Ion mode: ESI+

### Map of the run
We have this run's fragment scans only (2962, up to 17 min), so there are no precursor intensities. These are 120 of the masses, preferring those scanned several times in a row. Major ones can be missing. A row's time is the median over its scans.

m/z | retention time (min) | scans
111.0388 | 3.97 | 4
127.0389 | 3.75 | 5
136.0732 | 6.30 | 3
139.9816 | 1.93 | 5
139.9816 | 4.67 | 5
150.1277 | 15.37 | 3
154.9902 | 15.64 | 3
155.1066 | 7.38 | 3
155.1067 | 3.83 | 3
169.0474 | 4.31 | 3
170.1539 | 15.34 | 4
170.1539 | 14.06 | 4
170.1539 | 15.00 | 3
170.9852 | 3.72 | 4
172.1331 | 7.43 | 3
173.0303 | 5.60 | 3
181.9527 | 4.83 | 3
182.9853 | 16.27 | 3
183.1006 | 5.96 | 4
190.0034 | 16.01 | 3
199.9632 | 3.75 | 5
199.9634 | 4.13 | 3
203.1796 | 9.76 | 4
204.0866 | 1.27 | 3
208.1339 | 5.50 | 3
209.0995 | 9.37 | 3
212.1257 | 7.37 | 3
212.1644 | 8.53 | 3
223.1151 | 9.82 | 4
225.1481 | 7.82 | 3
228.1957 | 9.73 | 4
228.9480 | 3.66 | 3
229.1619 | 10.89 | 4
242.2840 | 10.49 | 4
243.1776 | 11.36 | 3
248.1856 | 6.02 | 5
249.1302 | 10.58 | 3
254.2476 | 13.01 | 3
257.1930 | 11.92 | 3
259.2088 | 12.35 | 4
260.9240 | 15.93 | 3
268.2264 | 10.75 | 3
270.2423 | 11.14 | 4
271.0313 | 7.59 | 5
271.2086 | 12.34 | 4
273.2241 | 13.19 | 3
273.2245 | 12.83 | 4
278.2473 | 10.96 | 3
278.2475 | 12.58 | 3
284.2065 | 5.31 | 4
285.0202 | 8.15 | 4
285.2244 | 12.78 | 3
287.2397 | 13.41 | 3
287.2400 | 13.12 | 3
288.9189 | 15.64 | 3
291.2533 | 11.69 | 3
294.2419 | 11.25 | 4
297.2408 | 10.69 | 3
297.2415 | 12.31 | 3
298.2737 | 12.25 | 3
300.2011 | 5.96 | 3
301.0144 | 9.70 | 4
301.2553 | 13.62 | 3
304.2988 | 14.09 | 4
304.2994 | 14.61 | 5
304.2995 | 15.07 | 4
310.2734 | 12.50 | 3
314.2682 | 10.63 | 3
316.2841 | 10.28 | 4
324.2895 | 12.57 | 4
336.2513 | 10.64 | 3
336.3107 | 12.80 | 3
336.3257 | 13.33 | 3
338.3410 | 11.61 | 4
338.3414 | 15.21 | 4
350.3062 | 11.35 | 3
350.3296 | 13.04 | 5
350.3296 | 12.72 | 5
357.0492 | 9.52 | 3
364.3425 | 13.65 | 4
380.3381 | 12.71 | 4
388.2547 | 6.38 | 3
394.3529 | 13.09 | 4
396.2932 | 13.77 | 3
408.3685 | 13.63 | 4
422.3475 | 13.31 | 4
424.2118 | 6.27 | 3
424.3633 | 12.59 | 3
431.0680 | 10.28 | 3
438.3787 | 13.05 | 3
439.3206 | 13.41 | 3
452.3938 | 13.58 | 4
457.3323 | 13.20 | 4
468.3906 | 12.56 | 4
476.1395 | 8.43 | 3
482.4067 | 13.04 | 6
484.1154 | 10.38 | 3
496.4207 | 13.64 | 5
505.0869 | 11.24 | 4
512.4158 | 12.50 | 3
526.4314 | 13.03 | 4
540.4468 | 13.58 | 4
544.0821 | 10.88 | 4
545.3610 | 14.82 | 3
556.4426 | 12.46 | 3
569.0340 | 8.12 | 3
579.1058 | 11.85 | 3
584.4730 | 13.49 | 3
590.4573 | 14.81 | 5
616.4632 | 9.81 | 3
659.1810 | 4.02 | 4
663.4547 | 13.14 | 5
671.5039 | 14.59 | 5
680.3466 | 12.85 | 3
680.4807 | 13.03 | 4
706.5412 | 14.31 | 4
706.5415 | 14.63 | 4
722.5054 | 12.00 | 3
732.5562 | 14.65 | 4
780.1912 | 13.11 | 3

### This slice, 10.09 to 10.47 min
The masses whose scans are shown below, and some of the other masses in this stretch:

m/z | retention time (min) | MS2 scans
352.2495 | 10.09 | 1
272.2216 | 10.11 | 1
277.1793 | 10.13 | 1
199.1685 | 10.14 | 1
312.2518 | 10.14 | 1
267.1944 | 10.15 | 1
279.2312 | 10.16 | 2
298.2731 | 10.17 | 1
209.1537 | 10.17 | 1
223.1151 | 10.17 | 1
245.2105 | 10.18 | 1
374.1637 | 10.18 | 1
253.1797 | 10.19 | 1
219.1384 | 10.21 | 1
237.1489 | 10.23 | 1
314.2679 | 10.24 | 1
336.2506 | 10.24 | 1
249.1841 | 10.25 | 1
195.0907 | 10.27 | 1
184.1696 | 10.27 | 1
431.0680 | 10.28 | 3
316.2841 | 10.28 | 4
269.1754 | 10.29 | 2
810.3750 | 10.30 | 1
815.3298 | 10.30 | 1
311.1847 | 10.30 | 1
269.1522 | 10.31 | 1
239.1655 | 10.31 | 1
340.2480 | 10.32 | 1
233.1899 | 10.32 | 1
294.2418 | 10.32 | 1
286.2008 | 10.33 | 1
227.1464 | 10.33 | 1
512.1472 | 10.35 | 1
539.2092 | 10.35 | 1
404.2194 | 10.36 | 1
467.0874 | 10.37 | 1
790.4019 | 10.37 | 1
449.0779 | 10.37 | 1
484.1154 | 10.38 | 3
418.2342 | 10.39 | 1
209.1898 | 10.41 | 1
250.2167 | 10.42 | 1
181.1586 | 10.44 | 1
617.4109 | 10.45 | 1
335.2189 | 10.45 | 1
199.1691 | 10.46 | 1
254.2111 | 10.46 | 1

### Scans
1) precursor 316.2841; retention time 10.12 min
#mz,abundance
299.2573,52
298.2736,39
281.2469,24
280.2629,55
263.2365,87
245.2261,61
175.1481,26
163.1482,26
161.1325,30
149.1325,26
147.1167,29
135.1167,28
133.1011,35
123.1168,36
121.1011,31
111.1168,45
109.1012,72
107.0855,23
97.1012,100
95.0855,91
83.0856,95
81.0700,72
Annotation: Composition C18H38NO3+; not identified further.
Peak formulas, by exact mass: m/z 299.2573 C18H35O3+; m/z 298.2736 C18H36NO2+; m/z 281.2469 C18H33O2+; m/z 280.2629 C18H34NO+; m/z 263.2365 C18H31O+; m/z 245.2261 C18H29+; m/z 163.1482 C12H19+; m/z 161.1325 C12H17+; m/z 149.1325 C11H17+; m/z 147.1167 C11H15+; m/z 135.1167 C10H15+; m/z 133.1011 C10H13+; m/z 123.1168 C9H15+; m/z 121.1011 C9H13+; m/z 111.1168 C8H15+; m/z 109.1012 C8H13+; m/z 107.0855 C8H11+; m/z 97.1012 C7H13+; m/z 95.0855 C7H11+; m/z 83.0856 C6H11+; m/z 81.0700 C6H9+

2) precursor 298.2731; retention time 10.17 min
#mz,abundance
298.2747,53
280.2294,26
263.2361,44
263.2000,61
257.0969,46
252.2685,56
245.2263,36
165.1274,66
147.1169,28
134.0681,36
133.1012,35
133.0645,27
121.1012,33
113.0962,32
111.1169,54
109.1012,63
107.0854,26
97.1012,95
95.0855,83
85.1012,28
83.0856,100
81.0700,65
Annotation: Composition C18H36NO2+; not identified further. Class: Fatty Acyls.
Candidates for C18H35NO2 [M+H]+, with the chance of each: CCCCCCCCCC(=O)CCCCCCCC(N)=O (in silico) (0.17); 8-(3-octyloxiran-2-yl)octanamide, CCCCCCCCC1OC1CCCCCCCC(N)=O (0.04); something else (0.79)
Peak formulas, by exact mass: m/z 298.2747 precursor; m/z 263.2361 C18H31O+; m/z 252.2685 C17H34N+; m/z 245.2263 C18H29+; m/z 147.1169 C11H15+; m/z 133.1012 C10H13+; m/z 121.1012 C9H13+; m/z 113.0962 C7H13O+; m/z 111.1169 C8H15+; m/z 109.1012 C8H13+; m/z 107.0854 C8H11+; m/z 97.1012 C7H13+; m/z 95.0855 C7H11+; m/z 85.1012 C6H13+; m/z 83.0856 C6H11+; m/z 81.0700 C6H9+

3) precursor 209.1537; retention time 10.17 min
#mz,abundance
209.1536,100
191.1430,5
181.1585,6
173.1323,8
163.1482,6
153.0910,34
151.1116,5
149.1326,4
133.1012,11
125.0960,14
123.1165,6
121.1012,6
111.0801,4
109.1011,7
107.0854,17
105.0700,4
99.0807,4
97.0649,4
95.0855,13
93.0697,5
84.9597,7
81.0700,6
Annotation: Composition C13H21O2+; not identified further.
Peak formulas, by exact mass: m/z 209.1536 precursor; m/z 191.1430 C13H19O+; m/z 181.1585 C12H21O+; m/z 173.1323 C13H17+; m/z 163.1482 C12H19+; m/z 153.0910 C9H13O2+; m/z 151.1116 C10H15O+; m/z 149.1326 C11H17+; m/z 133.1012 C10H13+; m/z 125.0960 C8H13O+; m/z 123.1165 C9H15+; m/z 121.1012 C9H13+; m/z 111.0801 C7H11O+; m/z 109.1011 C8H13+; m/z 107.0854 C8H11+; m/z 105.0700 C8H9+; m/z 99.0807 C6H11O+; m/z 97.0649 C6H9O+; m/z 95.0855 C7H11+; m/z 93.0697 C7H9+; m/z 81.0700 C6H9+

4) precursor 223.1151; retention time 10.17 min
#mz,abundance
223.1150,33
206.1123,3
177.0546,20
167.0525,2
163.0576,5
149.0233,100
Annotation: Composition C13H19OS+; not identified further. This scan alone may not settle the call. Some main peaks are unassigned, so the spectrum may be mixed.

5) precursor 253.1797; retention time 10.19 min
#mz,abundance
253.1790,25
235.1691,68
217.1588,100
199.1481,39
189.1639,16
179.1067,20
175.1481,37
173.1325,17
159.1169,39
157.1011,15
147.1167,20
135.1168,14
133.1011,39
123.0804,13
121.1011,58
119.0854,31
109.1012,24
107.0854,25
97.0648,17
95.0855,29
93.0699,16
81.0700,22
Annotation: Ion C15H25O3+, likely [M+H]+ of C15H24O3; structure open.
Candidates for C15H24O3 [M+H]+, with the chance of each: 7-methylidene-10-oxo-4-propan-2-ylundec-5-enoic acid, C=C(C=CC(CCC(=O)O)C(C)C)CCC(C)=O (0.07); tricinonoic acid, C=C(C=CC(CCC(C)=O)C(C)C)CCC(=O)O (0.06); something else (0.87)
Peak formulas, by exact mass: m/z 253.1790 precursor; m/z 235.1691 C15H23O2+; m/z 217.1588 C15H21O+; m/z 199.1481 C15H19+; m/z 189.1639 C14H21+; m/z 179.1067 C11H15O2+; m/z 175.1481 C13H19+; m/z 173.1325 C13H17+; m/z 159.1169 C12H15+; m/z 157.1011 C12H13+; m/z 147.1167 C11H15+; m/z 135.1168 C10H15+; m/z 133.1011 C10H13+; m/z 123.0804 C8H11O+; m/z 121.1011 C9H13+; m/z 119.0854 C9H11+; m/z 109.1012 C8H13+; m/z 107.0854 C8H11+; m/z 97.0648 C6H9O+; m/z 95.0855 C7H11+; m/z 93.0699 C7H9+; m/z 81.0700 C6H9+

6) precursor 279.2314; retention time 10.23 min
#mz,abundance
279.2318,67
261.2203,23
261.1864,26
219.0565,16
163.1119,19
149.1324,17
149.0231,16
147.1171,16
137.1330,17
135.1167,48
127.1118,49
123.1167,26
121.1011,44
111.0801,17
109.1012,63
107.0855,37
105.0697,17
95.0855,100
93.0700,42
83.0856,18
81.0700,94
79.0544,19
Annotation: Composition C18H31O2+; not identified further. Class: Fatty Acyls.
Peak formulas, by exact mass: m/z 279.2318 precursor; m/z 261.2203 C18H29O+; m/z 163.1119 C11H15O+; m/z 149.1324 C11H17+; m/z 147.1171 C11H15+; m/z 137.1330 C10H17+; m/z 135.1167 C10H15+; m/z 127.1118 C8H15O+; m/z 123.1167 C9H15+; m/z 121.1011 C9H13+; m/z 111.0801 C7H11O+; m/z 109.1012 C8H13+; m/z 107.0855 C8H11+; m/z 105.0697 C8H9+; m/z 95.0855 C7H11+; m/z 93.0700 C7H9+; m/z 83.0856 C6H11+; m/z 81.0700 C6H9+; m/z 79.0544 C6H7+

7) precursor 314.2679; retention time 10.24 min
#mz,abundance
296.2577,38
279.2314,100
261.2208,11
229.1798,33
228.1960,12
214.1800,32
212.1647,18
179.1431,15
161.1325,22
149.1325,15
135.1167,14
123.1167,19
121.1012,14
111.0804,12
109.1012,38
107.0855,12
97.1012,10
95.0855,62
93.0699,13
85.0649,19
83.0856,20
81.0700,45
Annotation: Composition C18H36NO3+; not identified further.
Peak formulas, by exact mass: m/z 296.2577 C18H34NO2+; m/z 279.2314 C18H31O2+; m/z 261.2208 C18H29O+; m/z 229.1798 C13H25O3+; m/z 228.1960 C13H26NO2+; m/z 214.1800 C12H24NO2+; m/z 212.1647 C12H22NO2+; m/z 161.1325 C12H17+; m/z 149.1325 C11H17+; m/z 135.1167 C10H15+; m/z 123.1167 C9H15+; m/z 121.1012 C9H13+; m/z 111.0804 C7H11O+; m/z 109.1012 C8H13+; m/z 107.0855 C8H11+; m/z 97.1012 C7H13+; m/z 95.0855 C7H11+; m/z 93.0699 C7H9+; m/z 85.0649 C5H9O+; m/z 83.0856 C6H11+; m/z 81.0700 C6H9+

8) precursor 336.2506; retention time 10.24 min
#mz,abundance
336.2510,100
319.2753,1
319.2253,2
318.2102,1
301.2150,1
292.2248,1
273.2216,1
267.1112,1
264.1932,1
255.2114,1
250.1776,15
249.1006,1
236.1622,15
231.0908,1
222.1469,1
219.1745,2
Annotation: Ion C18H35NNaO3+, likely [M+Na]+ of C18H35NO3; structure open.
Peak formulas, by exact mass: m/z 336.2510 precursor; m/z 319.2253 C18H32NaO3+; m/z 264.1932 C14H27NNaO2+; m/z 250.1776 C13H25NNaO2+; m/z 236.1622 C12H23NNaO2+; m/z 222.1469 C11H21NNaO2+; m/z 219.1745 C15H23O+

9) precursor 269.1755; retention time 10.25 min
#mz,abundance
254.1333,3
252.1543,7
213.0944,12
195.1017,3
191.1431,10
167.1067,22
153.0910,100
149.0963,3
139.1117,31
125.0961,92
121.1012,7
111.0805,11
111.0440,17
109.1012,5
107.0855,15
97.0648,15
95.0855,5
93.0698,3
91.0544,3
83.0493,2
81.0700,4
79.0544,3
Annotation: Composition C15H25O4+; not identified further.
Peak formulas, by exact mass: m/z 191.1431 C13H19O+; m/z 167.1067 C10H15O2+; m/z 153.0910 C9H13O2+; m/z 139.1117 C9H15O+; m/z 125.0961 C8H13O+; m/z 121.1012 C9H13+; m/z 111.0805 C7H11O+; m/z 111.0440 C6H7O2+; m/z 109.1012 C8H13+; m/z 107.0855 C8H11+; m/z 97.0648 C6H9O+; m/z 95.0855 C7H11+; m/z 81.0700 C6H9+

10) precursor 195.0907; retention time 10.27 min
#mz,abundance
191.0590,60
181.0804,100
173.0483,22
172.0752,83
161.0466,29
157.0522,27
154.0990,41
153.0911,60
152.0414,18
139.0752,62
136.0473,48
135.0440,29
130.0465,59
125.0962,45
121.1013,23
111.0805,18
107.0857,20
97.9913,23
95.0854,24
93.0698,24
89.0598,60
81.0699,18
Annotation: By mass alone: 121.1013 C9H13+, 93.0698 C7H9+, 89.0598 C4H9O2+. Often a marker: 89.0598 (polyethylene glycol unit); isomers are possible. No formula scored well. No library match.

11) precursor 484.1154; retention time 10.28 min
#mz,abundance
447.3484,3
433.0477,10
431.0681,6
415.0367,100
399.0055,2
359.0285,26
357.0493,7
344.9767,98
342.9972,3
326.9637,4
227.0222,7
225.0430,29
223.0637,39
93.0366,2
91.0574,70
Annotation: Reads as siloxane background ion.

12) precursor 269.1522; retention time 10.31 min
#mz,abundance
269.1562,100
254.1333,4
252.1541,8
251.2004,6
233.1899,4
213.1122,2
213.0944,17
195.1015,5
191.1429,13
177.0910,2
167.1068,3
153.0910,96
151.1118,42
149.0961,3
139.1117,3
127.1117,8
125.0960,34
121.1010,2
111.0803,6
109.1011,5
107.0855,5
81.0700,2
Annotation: By mass alone: 109.1011 C8H13+, 107.0855 C8H11+. Candidate ion formulas, none certain: C18H21O2+ 0.18. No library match.

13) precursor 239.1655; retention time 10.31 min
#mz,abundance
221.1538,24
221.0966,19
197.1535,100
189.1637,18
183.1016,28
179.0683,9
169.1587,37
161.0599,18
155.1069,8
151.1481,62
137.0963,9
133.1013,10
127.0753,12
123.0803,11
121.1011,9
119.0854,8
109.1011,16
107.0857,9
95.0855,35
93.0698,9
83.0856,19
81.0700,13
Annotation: Ion formula probably C14H23O3+.
Peak formulas, by exact mass: m/z 221.1538 C14H21O2+; m/z 197.1535 C12H21O2+; m/z 183.1016 C10H15O3+; m/z 169.1587 C11H21O+; m/z 155.1069 C9H15O2+; m/z 151.1481 C11H19+; m/z 137.0963 C9H13O+; m/z 133.1013 C10H13+; m/z 127.0753 C7H11O2+; m/z 123.0803 C8H11O+; m/z 121.1011 C9H13+; m/z 119.0854 C9H11+; m/z 109.1011 C8H13+; m/z 107.0857 C8H11+; m/z 95.0855 C7H11+; m/z 93.0698 C7H9+; m/z 83.0856 C6H11+; m/z 81.0700 C6H9+

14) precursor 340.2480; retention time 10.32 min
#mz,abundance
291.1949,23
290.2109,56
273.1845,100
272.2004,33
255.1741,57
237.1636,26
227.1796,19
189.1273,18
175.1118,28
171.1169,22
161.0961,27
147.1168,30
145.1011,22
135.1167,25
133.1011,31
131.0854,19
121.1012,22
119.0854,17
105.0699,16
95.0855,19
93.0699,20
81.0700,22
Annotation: Composition C19H34NO4+; not identified further.
Peak formulas, by exact mass: m/z 291.1949 C18H27O3+; m/z 290.2109 C18H28NO2+; m/z 273.1845 C18H25O2+; m/z 272.2004 C18H26NO+; m/z 255.1741 C18H23O+; m/z 237.1636 C18H21+; m/z 227.1796 C17H23+; m/z 175.1118 C12H15O+; m/z 171.1169 C13H15+; m/z 161.0961 C11H13O+; m/z 147.1168 C11H15+; m/z 145.1011 C11H13+; m/z 135.1167 C10H15+; m/z 133.1011 C10H13+; m/z 131.0854 C10H11+; m/z 121.1012 C9H13+; m/z 119.0854 C9H11+; m/z 105.0699 C8H9+; m/z 95.0855 C7H11+; m/z 93.0699 C7H9+; m/z 81.0700 C6H9+

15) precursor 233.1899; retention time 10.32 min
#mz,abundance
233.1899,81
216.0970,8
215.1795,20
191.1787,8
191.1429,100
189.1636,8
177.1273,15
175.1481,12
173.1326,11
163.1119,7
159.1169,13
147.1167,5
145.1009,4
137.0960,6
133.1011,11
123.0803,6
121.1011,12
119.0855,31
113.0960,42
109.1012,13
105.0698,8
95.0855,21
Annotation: Composition C16H25O+; not identified further.
Peak formulas, by exact mass: m/z 233.1899 precursor; m/z 215.1795 C16H23+; m/z 191.1787 C14H23+; m/z 191.1429 C13H19O+; m/z 189.1636 C14H21+; m/z 177.1273 C12H17O+; m/z 175.1481 C13H19+; m/z 173.1326 C13H17+; m/z 163.1119 C11H15O+; m/z 159.1169 C12H15+; m/z 147.1167 C11H15+; m/z 145.1009 C11H13+; m/z 137.0960 C9H13O+; m/z 133.1011 C10H13+; m/z 123.0803 C8H11O+; m/z 121.1011 C9H13+; m/z 119.0855 C9H11+; m/z 113.0960 C7H13O+; m/z 109.1012 C8H13+; m/z 105.0698 C8H9+; m/z 95.0855 C7H11+

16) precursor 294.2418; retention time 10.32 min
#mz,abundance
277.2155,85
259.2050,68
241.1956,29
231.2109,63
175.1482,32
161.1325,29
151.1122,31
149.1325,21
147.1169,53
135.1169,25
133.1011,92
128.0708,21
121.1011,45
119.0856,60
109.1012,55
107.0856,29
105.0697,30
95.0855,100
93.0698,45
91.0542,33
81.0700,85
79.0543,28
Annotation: Composition C18H32NO2+; not identified further.
Peak formulas, by exact mass: m/z 277.2155 C18H29O2+; m/z 259.2050 C18H27O+; m/z 241.1956 C18H25+; m/z 231.2109 C17H27+; m/z 175.1482 C13H19+; m/z 161.1325 C12H17+; m/z 151.1122 C10H15O+; m/z 149.1325 C11H17+; m/z 147.1169 C11H15+; m/z 135.1169 C10H15+; m/z 133.1011 C10H13+; m/z 128.0708 C6H10NO2+; m/z 121.1011 C9H13+; m/z 119.0856 C9H11+; m/z 109.1012 C8H13+; m/z 107.0856 C8H11+; m/z 105.0697 C8H9+; m/z 95.0855 C7H11+; m/z 93.0698 C7H9+; m/z 91.0542 C7H7+; m/z 81.0700 C6H9+; m/z 79.0543 C6H7+

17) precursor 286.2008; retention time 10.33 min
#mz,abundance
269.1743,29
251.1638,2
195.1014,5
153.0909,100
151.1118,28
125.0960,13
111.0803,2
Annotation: Composition C15H28NO4+; not identified further.
Peak formulas, by exact mass: m/z 269.1743 C15H25O4+; m/z 153.0909 C9H13O2+; m/z 151.1118 C10H15O+; m/z 125.0960 C8H13O+

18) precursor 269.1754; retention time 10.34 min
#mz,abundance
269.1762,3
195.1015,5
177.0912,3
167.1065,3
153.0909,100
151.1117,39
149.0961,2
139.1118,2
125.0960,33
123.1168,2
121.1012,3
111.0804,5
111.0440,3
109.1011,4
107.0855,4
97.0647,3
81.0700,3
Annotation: Composition C15H25O4+; not identified further.
Peak formulas, by exact mass: m/z 269.1762 precursor; m/z 195.1015 C11H15O3+; m/z 153.0909 C9H13O2+; m/z 151.1117 C10H15O+; m/z 125.0960 C8H13O+; m/z 111.0804 C7H11O+

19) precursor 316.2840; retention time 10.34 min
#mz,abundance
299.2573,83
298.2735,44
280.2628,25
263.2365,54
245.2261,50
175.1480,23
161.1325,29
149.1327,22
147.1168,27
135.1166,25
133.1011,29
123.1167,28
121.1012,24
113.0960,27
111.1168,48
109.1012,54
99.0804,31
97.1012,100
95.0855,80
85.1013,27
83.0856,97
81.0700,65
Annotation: Composition C18H38NO3+; not identified further. Class: Fatty Acyls.
Peak formulas, by exact mass: m/z 299.2573 C18H35O3+; m/z 298.2735 C18H36NO2+; m/z 280.2628 C18H34NO+; m/z 263.2365 C18H31O+; m/z 245.2261 C18H29+; m/z 161.1325 C12H17+; m/z 149.1327 C11H17+; m/z 147.1168 C11H15+; m/z 135.1166 C10H15+; m/z 133.1011 C10H13+; m/z 123.1167 C9H15+; m/z 121.1012 C9H13+; m/z 113.0960 C7H13O+; m/z 111.1168 C8H15+; m/z 109.1012 C8H13+; m/z 99.0804 C6H11O+; m/z 97.1012 C7H13+; m/z 95.0855 C7H11+; m/z 85.1013 C6H13+; m/z 83.0856 C6H11+; m/z 81.0700 C6H9+

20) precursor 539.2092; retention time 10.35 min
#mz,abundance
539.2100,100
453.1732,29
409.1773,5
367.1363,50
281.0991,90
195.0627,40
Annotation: Composition C24H36NaO12+; not identified further.
Peak formulas, by exact mass: m/z 539.2100 precursor; m/z 367.1363 C16H24NaO8+; m/z 281.0991 C12H18NaO6+; m/z 195.0627 C8H12NaO4+

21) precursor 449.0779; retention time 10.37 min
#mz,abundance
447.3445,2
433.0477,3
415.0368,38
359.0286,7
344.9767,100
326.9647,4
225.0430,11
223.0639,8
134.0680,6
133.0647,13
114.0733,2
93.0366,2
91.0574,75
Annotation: Candidate ion formulas, none certain: C21H16F3N2O4S+ 0.61. Top candidate: [M+H]+ of C21H15F3N2O4S. If C21H16F3N2O4S+: fragment formulas: 415.0368 C20H10F3N2O3S+, 133.0647 C9H9O+. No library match.

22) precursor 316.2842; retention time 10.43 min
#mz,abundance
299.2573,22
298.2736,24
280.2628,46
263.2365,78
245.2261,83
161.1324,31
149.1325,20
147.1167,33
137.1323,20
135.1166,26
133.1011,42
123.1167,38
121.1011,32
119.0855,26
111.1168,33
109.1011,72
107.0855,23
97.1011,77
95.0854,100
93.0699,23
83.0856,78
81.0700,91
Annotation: Composition C18H38NO3+; not identified further.
Peak formulas, by exact mass: m/z 299.2573 C18H35O3+; m/z 298.2736 C18H36NO2+; m/z 280.2628 C18H34NO+; m/z 263.2365 C18H31O+; m/z 245.2261 C18H29+; m/z 161.1324 C12H17+; m/z 149.1325 C11H17+; m/z 147.1167 C11H15+; m/z 137.1323 C10H17+; m/z 135.1166 C10H15+; m/z 133.1011 C10H13+; m/z 123.1167 C9H15+; m/z 121.1011 C9H13+; m/z 119.0855 C9H11+; m/z 111.1168 C8H15+; m/z 109.1011 C8H13+; m/z 107.0855 C8H11+; m/z 97.1011 C7H13+; m/z 95.0854 C7H11+; m/z 93.0699 C7H9+; m/z 83.0856 C6H11+; m/z 81.0700 C6H9+

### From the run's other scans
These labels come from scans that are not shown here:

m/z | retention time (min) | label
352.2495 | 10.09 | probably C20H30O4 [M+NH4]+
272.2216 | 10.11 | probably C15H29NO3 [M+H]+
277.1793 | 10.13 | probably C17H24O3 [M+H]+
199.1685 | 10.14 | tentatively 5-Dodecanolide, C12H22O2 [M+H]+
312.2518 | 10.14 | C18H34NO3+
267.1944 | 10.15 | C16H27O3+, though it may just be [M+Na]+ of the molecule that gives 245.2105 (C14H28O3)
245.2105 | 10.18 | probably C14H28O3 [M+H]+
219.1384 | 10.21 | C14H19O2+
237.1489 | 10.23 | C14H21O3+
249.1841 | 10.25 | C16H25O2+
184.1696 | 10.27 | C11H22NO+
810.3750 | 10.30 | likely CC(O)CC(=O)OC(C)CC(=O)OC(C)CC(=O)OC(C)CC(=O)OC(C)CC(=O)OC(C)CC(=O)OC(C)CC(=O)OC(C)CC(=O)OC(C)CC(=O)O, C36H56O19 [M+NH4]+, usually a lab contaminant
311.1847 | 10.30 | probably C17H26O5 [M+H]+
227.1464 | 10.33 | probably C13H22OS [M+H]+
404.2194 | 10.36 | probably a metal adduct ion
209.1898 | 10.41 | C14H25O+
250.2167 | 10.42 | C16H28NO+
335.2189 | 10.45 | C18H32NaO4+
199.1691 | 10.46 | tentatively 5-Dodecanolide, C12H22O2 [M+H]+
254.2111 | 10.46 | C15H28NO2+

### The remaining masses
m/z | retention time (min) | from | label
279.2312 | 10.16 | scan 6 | C18H31O2+
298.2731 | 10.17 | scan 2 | C18H36NO2+
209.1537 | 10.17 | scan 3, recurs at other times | C13H21O2+ (perhaps background, or a peak's tail)
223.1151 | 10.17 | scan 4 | probably C13H19OS+ (the spectrum may be mixed)
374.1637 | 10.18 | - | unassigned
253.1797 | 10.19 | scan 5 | probably C15H24O3 [M+H]+
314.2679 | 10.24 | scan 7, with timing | probably [M+H]+ of the molecule that gives 336.2506 (C18H35NO3)
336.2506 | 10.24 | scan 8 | probably C18H35NO3 [M+Na]+
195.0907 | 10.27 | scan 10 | unassigned
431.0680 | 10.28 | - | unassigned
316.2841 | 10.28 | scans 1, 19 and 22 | C18H38NO3+
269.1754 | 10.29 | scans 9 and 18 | C15H25O4+
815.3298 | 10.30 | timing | probably [M+Na]+ of the molecule that gives 810.3750 (C36H56O19), usually a lab contaminant
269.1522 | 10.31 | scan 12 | unassigned
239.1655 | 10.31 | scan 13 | tentatively C14H23O3+
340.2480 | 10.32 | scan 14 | C19H34NO4+
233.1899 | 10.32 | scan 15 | C16H25O+
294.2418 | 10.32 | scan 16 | C18H32NO2+
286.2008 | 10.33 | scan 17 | C15H28NO4+
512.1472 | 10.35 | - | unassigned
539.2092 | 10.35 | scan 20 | C24H36NaO12+
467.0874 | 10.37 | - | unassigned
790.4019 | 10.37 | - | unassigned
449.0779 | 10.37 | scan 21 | unassigned
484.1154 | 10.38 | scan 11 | probably a siloxane background ion
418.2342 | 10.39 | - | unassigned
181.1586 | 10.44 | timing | probably [M+H-H2O]+ of the molecule that gives 199.1691 (tentatively 5-Dodecanolide)
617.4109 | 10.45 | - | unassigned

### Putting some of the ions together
- At 10.24 min, 2 masses probably come from one molecule, C18H35NO3: 336.2506 [M+Na]+ and 314.2679 [M+H]+.
- At 10.30 min, 2 masses probably come from one molecule, likely CC(O)CC(=O)OC(C)CC(=O)OC(C)CC(=O)OC(C)CC(=O)OC(C)CC(=O)OC(C)CC(=O)OC(C)CC(=O)OC(C)CC(=O)OC(C)CC(=O)O (C36H56O19), usually a lab contaminant: 810.3750 [M+NH4]+ and 815.3298 [M+Na]+.
- At 10.46 min, 2 masses probably come from one molecule, tentatively 5-Dodecanolide (C12H22O2): 199.1691 [M+H]+ and 181.1586 [M+H-H2O]+.